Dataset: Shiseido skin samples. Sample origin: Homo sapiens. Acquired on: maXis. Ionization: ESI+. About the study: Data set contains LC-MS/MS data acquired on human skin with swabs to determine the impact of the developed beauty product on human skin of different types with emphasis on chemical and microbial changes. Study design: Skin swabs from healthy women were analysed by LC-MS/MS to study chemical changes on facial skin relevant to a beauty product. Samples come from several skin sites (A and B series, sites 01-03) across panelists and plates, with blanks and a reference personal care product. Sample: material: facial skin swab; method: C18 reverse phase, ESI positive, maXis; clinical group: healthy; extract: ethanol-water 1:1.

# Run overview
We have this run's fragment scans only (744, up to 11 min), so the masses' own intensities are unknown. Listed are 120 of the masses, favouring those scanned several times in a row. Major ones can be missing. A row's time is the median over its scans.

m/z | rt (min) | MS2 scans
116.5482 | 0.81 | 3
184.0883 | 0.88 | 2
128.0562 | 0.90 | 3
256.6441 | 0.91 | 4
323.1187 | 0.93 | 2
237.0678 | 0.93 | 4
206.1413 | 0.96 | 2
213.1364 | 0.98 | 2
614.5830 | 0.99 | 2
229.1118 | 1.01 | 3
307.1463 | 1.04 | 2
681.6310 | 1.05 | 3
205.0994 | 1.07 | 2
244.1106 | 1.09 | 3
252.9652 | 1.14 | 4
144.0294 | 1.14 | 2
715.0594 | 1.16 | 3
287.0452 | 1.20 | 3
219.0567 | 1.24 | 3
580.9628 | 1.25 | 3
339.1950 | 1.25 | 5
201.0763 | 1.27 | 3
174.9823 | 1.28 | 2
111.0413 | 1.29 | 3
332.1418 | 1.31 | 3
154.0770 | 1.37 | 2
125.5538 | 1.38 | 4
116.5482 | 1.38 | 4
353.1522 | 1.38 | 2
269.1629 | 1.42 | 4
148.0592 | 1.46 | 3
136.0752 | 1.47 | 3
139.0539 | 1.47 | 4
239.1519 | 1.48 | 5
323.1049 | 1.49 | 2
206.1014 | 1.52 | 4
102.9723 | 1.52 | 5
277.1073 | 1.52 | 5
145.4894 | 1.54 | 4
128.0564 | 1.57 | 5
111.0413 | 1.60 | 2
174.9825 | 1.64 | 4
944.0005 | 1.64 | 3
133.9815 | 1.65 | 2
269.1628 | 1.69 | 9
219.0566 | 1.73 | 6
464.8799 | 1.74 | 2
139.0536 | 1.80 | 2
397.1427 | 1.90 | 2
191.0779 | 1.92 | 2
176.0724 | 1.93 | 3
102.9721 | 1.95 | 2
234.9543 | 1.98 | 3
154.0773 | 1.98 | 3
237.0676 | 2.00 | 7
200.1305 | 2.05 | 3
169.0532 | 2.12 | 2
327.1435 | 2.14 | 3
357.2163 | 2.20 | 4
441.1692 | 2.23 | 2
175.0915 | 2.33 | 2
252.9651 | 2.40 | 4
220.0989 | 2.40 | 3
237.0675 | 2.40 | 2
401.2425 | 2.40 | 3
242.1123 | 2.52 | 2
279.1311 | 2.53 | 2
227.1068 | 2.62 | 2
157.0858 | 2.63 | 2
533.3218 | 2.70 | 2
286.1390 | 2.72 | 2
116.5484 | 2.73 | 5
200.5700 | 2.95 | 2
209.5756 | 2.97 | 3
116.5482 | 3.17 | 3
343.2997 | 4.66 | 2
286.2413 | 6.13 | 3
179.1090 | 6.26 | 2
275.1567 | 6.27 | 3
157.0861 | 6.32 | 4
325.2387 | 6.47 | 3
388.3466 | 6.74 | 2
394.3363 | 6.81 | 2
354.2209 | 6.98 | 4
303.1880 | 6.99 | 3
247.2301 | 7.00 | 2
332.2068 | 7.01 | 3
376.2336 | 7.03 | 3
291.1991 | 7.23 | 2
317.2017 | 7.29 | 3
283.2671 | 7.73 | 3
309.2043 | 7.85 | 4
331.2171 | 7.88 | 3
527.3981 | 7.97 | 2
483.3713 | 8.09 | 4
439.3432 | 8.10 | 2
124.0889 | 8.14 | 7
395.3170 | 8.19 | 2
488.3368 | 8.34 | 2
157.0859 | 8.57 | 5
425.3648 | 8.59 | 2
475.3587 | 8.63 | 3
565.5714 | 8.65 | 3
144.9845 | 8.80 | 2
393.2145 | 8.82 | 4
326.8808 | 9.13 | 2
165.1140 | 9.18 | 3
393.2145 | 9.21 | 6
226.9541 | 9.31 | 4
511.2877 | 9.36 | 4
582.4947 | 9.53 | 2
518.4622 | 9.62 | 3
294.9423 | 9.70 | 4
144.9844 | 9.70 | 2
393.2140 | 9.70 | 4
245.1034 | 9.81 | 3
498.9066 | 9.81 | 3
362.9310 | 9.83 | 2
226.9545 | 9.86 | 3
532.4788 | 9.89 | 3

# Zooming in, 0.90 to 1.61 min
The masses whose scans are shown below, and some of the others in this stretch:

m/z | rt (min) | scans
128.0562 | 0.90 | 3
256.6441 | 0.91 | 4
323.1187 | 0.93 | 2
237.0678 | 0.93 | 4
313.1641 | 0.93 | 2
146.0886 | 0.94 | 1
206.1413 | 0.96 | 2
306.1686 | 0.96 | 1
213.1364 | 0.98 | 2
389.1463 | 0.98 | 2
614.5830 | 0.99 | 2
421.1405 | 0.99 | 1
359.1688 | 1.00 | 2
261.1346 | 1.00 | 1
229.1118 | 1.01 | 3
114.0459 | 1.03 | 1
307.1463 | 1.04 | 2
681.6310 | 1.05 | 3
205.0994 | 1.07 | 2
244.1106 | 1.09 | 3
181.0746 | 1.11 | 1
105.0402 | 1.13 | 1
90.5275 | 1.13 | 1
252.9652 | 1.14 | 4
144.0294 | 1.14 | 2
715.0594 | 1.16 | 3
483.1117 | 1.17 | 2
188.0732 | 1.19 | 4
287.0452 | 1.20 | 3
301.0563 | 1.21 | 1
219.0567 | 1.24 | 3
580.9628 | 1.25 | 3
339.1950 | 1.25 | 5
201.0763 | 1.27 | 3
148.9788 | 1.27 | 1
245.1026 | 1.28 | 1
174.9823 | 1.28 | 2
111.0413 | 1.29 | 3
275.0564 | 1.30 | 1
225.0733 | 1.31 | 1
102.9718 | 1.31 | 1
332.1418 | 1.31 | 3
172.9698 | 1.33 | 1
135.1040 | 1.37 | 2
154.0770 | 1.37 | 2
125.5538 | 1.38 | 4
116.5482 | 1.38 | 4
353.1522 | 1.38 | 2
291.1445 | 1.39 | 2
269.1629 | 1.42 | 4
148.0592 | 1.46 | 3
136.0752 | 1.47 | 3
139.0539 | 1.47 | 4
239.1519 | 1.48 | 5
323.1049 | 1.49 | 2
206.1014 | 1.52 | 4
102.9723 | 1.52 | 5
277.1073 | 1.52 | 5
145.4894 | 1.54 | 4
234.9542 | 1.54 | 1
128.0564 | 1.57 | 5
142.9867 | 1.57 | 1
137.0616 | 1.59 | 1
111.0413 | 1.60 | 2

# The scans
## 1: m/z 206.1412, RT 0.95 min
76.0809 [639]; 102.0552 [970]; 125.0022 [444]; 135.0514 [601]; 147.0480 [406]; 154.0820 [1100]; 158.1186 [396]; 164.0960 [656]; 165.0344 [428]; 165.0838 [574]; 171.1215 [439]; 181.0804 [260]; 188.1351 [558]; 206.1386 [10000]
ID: Best ion formula, uncertain: C9H20NO4+. A better scan would help confirm this.

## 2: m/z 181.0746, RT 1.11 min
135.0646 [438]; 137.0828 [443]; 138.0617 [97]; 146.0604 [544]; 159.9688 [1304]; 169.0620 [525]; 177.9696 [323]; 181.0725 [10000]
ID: Reads as inorganic or metal-containing ion. A better scan would help confirm this.

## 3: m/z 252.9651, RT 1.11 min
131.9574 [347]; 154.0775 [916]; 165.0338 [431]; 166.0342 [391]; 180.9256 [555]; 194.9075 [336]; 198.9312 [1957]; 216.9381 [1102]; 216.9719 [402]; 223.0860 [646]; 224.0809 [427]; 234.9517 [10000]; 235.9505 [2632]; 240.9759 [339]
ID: Reads as inorganic or metal-containing ion.

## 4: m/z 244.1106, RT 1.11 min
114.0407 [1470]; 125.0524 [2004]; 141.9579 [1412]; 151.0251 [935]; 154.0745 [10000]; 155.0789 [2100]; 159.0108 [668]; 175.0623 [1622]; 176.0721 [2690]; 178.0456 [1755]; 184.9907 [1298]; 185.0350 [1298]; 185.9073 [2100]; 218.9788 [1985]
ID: Losses from the precursor: C3H9N to 185.0350. Tentative formulas, best first: C11H19NO3P+ 0.25.

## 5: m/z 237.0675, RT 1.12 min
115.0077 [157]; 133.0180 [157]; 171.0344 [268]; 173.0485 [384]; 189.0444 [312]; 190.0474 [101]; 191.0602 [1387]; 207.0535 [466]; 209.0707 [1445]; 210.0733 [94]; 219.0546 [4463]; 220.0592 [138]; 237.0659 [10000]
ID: Best ion formula, uncertain: C14H9N2O2+. A better scan would help confirm this.
Assigned peaks:
  m/z 237.0659 C14H9N2O2+ (precursor)
  m/z 209.0707 C13H9N2O+ loss of CO
  m/z 207.0535 C13H7N2O+ loss of CH2O
  m/z 191.0602 C13H7N2+ loss of CH2O2
Candidates for C14H8N2O2 [M+H]+, with the chance of each:
  O=c1[nH]c2cc3c4c(cccc4c2[nH]c1=O)C=C3, p=17%
  O=c1ccc2nc(O)cc3c4ccccc4n1c23, p=7%
  O=c1cccc(C#CC#Cc2cccc(=O)[nH]2)[nH]1, p=5%
  not listed, p=71%

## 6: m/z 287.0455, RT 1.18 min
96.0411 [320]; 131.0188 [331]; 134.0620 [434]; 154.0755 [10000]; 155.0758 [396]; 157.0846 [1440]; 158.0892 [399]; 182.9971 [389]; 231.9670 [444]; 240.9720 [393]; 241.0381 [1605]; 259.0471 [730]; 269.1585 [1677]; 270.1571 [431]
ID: Losses from the precursor: CH2O2 to 241.0381. Tentative formulas, best first: C9H11N4O5S+ 0.20; C8H17O7P2+ 0.10.

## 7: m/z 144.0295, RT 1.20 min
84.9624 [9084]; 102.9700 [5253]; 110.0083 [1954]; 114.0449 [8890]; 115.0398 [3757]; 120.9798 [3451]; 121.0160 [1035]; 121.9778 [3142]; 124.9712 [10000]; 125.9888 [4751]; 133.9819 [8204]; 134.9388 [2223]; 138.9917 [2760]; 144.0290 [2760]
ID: Reads as inorganic or metal-containing ion.

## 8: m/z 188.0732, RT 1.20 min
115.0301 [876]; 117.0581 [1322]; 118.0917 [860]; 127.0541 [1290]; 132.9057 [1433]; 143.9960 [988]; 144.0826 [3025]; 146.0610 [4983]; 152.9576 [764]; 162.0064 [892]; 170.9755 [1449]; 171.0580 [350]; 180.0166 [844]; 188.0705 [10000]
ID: Composition C11H10NO2+; not identified further. A better scan would help confirm this.
Assigned peaks:
  m/z 188.0705 C11H10NO2+ (precursor)
  m/z 146.0610 C9H8NO+ loss of C2H2O
  m/z 144.0826 C10H10N+ loss of CO2
  m/z 127.0541 C10H7+ loss of CH3NO2

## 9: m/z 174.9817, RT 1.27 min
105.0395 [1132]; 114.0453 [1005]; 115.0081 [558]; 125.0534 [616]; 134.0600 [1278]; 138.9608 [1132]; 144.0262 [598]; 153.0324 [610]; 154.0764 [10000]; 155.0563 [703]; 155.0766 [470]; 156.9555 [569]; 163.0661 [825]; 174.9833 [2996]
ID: Reads as inorganic or metal-containing ion. A better scan would help confirm this.

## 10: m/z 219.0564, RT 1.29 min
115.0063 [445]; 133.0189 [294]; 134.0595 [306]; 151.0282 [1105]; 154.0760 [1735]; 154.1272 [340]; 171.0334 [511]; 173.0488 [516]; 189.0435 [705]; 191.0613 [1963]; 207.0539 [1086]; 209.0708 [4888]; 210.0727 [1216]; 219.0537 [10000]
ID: Reads as metal adduct ion.

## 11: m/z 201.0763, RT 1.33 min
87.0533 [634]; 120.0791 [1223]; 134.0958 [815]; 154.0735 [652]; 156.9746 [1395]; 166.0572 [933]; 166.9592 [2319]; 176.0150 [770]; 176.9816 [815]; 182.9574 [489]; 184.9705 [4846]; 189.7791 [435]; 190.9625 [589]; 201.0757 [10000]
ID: Reads as inorganic or metal-containing ion. A better scan would help confirm this.

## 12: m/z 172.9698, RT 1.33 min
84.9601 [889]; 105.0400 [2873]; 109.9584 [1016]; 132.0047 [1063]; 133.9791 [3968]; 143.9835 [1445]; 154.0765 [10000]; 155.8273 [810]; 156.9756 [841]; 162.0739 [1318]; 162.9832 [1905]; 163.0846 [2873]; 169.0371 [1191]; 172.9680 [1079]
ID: Reads as inorganic or metal-containing ion. A better scan would help confirm this.

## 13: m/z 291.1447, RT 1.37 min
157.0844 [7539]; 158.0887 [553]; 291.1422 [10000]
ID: Likely formula C11H24O7 ([M+Na]+, ion C11H24NaO7+). Another ion of the same compound would help confirm this.

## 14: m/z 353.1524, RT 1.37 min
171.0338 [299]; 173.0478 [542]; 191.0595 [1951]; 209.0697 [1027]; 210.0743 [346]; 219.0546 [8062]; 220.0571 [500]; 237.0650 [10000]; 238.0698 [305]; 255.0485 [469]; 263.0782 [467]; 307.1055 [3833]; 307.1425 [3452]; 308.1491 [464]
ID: Best ion formula, uncertain: C20H21N2O4+.
Assigned peaks:
  m/z 307.1425 C19H19N2O2+ loss of CH2O2
  m/z 307.1055 C18H15N2O3+ loss of C2H6O
  m/z 237.0650 C14H9N2O2+
  m/z 209.0697 C13H9N2O+
  m/z 191.0595 C13H7N2+

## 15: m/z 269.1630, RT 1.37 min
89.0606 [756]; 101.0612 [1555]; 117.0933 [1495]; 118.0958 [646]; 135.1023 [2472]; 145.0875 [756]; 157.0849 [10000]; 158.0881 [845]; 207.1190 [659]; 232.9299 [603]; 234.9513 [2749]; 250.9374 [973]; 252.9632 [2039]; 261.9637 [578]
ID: Comes out with scan 13, and the two masses fit one molecule, C11H24O7, as [M+Na]+ there and [M+H]+ here. The ion is then C11H25O7+.
Assigned peaks:
  m/z 157.0849 C8H13O3+
  m/z 145.0875 C7H13O3+
  m/z 135.1023 C6H15O3+
  m/z 101.0612 C5H9O2+
  m/z 89.0606 C4H9O2+
Candidates for C11H24O7 [M+H]+, with the chance of each:
  OCCOCCOCCOCOCCOCCO, p=8%
  1,3-bis[2-(2-hydroxyethoxy)ethoxy]propan-2-ol, OCCOCCOCC(O)COCCOCCO, p=6%
  OCCOCCOCCOCC(CO)(CO)CO, p=4%
  OCCOCCOCCOCCOCC(O)CO, p=3%
  not listed, p=79%

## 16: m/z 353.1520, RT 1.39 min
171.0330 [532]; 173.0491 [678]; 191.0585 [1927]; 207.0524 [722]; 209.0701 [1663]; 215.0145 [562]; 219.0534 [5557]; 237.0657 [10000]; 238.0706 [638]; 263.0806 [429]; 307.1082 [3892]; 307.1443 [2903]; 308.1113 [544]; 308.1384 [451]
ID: Best ion formula, uncertain: C20H21N2O4+.
Assigned peaks:
  m/z 307.1443 C19H19N2O2+ loss of CH2O2
  m/z 307.1082 C18H15N2O3+ loss of C2H6O
  m/z 263.0806 C16H11N2O2+ loss of C4H10O2
  m/z 237.0657 C14H9N2O2+
  m/z 209.0701 C13H9N2O+

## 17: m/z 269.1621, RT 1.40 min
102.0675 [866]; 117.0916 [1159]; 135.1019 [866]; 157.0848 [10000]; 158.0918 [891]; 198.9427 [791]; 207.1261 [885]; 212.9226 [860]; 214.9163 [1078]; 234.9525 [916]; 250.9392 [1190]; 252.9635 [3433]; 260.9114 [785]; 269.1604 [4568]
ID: Comes out with scan 13, and the two masses fit one molecule, C11H24O7, as [M+Na]+ there and [M+H]+ here. So this ion is probably C11H25O7+.
Assigned peaks:
  m/z 269.1604 C11H25O7+ (precursor)
  m/z 157.0848 C8H13O3+
  m/z 135.1019 C6H15O3+
  m/z 117.0916 C6H13O2+
Candidates for C11H24O7 [M+H]+, with the chance of each:
  1,3-bis[2-(2-hydroxyethoxy)ethoxy]propan-2-ol, OCCOCCOCC(O)COCCOCCO, p=10%
  OCCOCCOCCOCC(O)COCCO (in silico), p=5%
  OCCOCCOCCOCCOCC(O)CO, p=5%
  2-[2-[1,3-bis(2-hydroxyethoxy)propan-2-yloxy]ethoxy]ethanol, OCCOCCOC(COCCO)COCCO, p=3%
  not listed, p=77%

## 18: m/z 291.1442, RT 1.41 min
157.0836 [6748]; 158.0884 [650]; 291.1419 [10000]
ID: Likely formula C11H24O7 ([M+Na]+, ion C11H24NaO7+). Another ion of the same compound would help confirm this.
Assigned peaks:
  m/z 291.1419 C11H24NaO7+ (precursor)
  m/z 157.0836 C6H14NaO3+

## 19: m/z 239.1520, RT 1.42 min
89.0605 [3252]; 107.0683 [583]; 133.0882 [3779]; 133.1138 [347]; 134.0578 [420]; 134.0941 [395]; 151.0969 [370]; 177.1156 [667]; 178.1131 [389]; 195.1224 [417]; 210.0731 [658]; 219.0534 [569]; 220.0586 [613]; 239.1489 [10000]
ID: Composition C10H23O6+; not identified further. A better scan would help confirm this.

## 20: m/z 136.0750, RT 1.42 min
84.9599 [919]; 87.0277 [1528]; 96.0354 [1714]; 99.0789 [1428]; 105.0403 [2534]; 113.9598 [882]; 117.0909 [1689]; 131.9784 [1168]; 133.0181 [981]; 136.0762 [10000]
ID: Best ion formula, uncertain: C8H10NO+. A better scan would help confirm this. Much of the strong signal is not assigned to this ion.

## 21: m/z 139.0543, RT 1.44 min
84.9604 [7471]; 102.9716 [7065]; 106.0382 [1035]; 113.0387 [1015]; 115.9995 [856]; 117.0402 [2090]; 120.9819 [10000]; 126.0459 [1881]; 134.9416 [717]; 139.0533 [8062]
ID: Reads as inorganic or metal-containing ion.

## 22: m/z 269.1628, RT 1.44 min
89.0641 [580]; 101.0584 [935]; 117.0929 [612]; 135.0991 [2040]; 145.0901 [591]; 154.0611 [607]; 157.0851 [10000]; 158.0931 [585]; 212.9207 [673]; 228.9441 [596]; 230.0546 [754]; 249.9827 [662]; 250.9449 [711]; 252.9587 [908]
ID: Elutes with scan 13, and the two masses fit one molecule, C11H24O7, as [M+Na]+ there and [M+H]+ here. So this ion is probably C11H25O7+.
Assigned peaks:
  m/z 157.0851 C8H13O3+
  m/z 117.0929 C6H13O2+
  m/z 101.0584 C5H9O2+
Candidates for C11H24O7 [M+H]+, with the chance of each:
  1,3-bis[2-(2-hydroxyethoxy)ethoxy]propan-2-ol, OCCOCCOCC(O)COCCOCCO, p=10%
  OCCOCCOCCOCC(O)COCCO (in silico), p=5%
  OCCOCCOCCOCCOCC(O)CO, p=5%
  2-[2-[1,3-bis(2-hydroxyethoxy)propan-2-yloxy]ethoxy]ethanol, OCCOCCOC(COCCO)COCCO, p=3%
  not listed, p=77%

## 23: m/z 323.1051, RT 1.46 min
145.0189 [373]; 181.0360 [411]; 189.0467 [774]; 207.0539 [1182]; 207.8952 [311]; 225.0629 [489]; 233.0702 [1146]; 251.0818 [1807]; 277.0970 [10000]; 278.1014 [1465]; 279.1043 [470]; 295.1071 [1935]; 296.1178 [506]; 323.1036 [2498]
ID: Best ion formula, uncertain: C18H15N2O4+. A better scan would help confirm this.
Assigned peaks:
  m/z 323.1036 C18H15N2O4+ (precursor)
  m/z 295.1071 C17H15N2O3+ loss of CO
  m/z 277.0970 C17H13N2O2+ loss of CH2O2
  m/z 251.0818 C15H11N2O2+ loss of C3H4O2
  m/z 233.0702 C15H9N2O+ loss of C3H6O3
  m/z 207.0539 C13H7N2O+

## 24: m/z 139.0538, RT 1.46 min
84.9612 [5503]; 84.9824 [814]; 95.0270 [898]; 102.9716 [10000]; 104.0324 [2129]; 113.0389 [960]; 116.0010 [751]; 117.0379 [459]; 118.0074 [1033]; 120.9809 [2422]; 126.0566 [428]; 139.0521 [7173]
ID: Reads as inorganic or metal-containing ion.

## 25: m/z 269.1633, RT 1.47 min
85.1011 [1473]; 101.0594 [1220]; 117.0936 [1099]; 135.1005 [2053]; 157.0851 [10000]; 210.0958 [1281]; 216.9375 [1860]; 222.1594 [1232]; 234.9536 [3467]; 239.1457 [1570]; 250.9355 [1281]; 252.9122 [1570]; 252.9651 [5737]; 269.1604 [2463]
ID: Appears at about the same time as scan 13, and the two masses fit one molecule, C11H24O7, as [M+Na]+ there and [M+H]+ here. Without that clue: Low-mass fragments fit 135.1005 C6H15O3+, 85.1011 C6H13+.

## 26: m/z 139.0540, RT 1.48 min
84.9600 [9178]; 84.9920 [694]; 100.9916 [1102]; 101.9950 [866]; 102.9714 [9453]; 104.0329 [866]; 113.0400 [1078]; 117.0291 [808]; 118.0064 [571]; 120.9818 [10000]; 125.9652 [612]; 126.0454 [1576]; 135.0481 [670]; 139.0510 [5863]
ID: Reads as inorganic or metal-containing ion.

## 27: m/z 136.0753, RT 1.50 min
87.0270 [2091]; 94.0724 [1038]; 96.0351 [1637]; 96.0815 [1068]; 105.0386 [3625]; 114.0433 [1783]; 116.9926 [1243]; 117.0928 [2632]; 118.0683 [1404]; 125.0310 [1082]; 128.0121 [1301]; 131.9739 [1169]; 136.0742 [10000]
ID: Best ion formula, uncertain: C8H10NO+. A better scan would help confirm this. Much of the strong signal is not assigned to this ion.

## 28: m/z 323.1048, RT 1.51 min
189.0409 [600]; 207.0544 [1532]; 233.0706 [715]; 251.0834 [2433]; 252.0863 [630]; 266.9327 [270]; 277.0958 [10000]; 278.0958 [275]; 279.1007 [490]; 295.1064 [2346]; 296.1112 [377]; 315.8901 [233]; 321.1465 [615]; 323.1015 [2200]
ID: Best ion formula, uncertain: C18H15N2O4+. A better scan would help confirm this.
Assigned peaks:
  m/z 323.1015 C18H15N2O4+ (precursor)
  m/z 295.1064 C17H15N2O3+ loss of CO
  m/z 277.0958 C17H13N2O2+ loss of CH2O2
  m/z 251.0834 C15H11N2O2+ loss of C3H4O2
  m/z 233.0706 C15H9N2O+ loss of C3H6O3
  m/z 207.0544 C13H7N2O+

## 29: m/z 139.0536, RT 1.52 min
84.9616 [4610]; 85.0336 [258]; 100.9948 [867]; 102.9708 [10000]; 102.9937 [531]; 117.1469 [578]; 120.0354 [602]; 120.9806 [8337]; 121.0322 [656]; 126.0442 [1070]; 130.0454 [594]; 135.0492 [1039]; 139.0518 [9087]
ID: Reads as inorganic or metal-containing ion.

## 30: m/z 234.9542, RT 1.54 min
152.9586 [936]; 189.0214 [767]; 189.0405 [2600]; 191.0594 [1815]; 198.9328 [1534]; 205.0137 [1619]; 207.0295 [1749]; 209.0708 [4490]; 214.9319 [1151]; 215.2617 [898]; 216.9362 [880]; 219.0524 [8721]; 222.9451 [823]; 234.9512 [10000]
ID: Reads as inorganic or metal-containing ion. A better scan would help confirm this.

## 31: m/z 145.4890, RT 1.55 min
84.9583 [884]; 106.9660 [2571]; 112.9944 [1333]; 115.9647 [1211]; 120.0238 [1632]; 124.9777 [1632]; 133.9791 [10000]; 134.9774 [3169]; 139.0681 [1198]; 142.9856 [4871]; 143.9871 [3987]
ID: Reads as inorganic or metal-containing ion.

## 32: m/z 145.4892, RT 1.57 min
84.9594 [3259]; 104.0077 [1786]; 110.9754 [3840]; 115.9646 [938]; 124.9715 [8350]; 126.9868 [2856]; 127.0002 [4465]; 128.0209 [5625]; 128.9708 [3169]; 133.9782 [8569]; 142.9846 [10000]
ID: Reads as inorganic or metal-containing ion.

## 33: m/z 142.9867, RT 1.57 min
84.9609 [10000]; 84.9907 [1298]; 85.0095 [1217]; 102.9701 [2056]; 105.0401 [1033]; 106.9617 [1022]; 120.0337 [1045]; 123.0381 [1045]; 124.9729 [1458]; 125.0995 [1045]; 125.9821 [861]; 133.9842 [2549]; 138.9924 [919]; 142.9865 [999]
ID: Reads as inorganic or metal-containing ion.

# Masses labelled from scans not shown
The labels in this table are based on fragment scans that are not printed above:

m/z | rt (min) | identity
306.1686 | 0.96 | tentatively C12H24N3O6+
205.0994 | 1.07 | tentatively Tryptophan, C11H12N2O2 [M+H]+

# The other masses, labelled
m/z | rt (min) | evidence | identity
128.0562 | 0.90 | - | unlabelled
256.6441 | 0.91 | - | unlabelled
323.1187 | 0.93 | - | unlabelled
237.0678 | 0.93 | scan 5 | tentatively C14H9N2O2+
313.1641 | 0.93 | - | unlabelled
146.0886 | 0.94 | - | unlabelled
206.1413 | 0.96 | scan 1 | tentatively C9H20NO4+
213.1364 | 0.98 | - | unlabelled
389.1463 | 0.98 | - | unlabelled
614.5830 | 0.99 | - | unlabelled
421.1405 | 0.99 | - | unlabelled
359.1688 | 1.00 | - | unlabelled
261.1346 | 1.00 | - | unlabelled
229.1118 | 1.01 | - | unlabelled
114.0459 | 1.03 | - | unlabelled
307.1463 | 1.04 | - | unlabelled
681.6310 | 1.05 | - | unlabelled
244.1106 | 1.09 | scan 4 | unlabelled
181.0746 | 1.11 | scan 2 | probably an inorganic or metal-containing ion
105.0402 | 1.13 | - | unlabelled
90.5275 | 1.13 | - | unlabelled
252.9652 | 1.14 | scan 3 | probably an inorganic or metal-containing ion
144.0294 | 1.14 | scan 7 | probably an inorganic or metal-containing ion
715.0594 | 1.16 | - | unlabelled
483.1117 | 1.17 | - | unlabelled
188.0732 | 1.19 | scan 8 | probably C11H10NO2+
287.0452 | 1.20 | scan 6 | unlabelled
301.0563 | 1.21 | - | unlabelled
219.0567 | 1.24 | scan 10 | probably a metal adduct ion
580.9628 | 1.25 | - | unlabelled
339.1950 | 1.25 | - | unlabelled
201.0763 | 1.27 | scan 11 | probably an inorganic or metal-containing ion
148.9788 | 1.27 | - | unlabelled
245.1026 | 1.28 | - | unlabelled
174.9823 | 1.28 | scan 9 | probably an inorganic or metal-containing ion
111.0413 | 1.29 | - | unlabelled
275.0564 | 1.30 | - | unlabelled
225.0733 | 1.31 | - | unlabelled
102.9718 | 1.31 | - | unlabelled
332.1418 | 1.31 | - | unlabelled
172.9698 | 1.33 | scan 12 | probably an inorganic or metal-containing ion
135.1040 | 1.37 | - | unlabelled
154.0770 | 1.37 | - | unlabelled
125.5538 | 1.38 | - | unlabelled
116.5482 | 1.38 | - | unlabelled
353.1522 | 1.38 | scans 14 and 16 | tentatively C20H21N2O4+
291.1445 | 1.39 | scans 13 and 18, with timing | probably [M+Na]+ of the molecule that gives 269.1629 (C11H24O7)
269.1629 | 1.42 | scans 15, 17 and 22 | probably C11H24O7 [M+H]+
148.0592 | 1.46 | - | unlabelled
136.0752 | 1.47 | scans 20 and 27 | tentatively C8H10NO+ (the spectrum may be mixed)
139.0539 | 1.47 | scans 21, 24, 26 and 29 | probably an inorganic or metal-containing ion
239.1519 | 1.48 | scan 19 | probably C10H23O6+
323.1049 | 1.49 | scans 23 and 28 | tentatively C18H15N2O4+
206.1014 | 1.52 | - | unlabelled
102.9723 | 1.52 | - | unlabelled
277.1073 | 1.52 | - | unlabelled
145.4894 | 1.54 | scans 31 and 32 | probably an inorganic or metal-containing ion
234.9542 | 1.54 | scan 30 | probably an inorganic or metal-containing ion
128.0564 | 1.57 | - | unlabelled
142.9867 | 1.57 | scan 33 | probably an inorganic or metal-containing ion
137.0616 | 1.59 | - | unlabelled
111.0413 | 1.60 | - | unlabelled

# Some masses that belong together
- At 1.42 min, 2 masses probably come from one molecule, C11H24O7: 269.1629 [M+H]+ and 291.1445 [M+Na]+.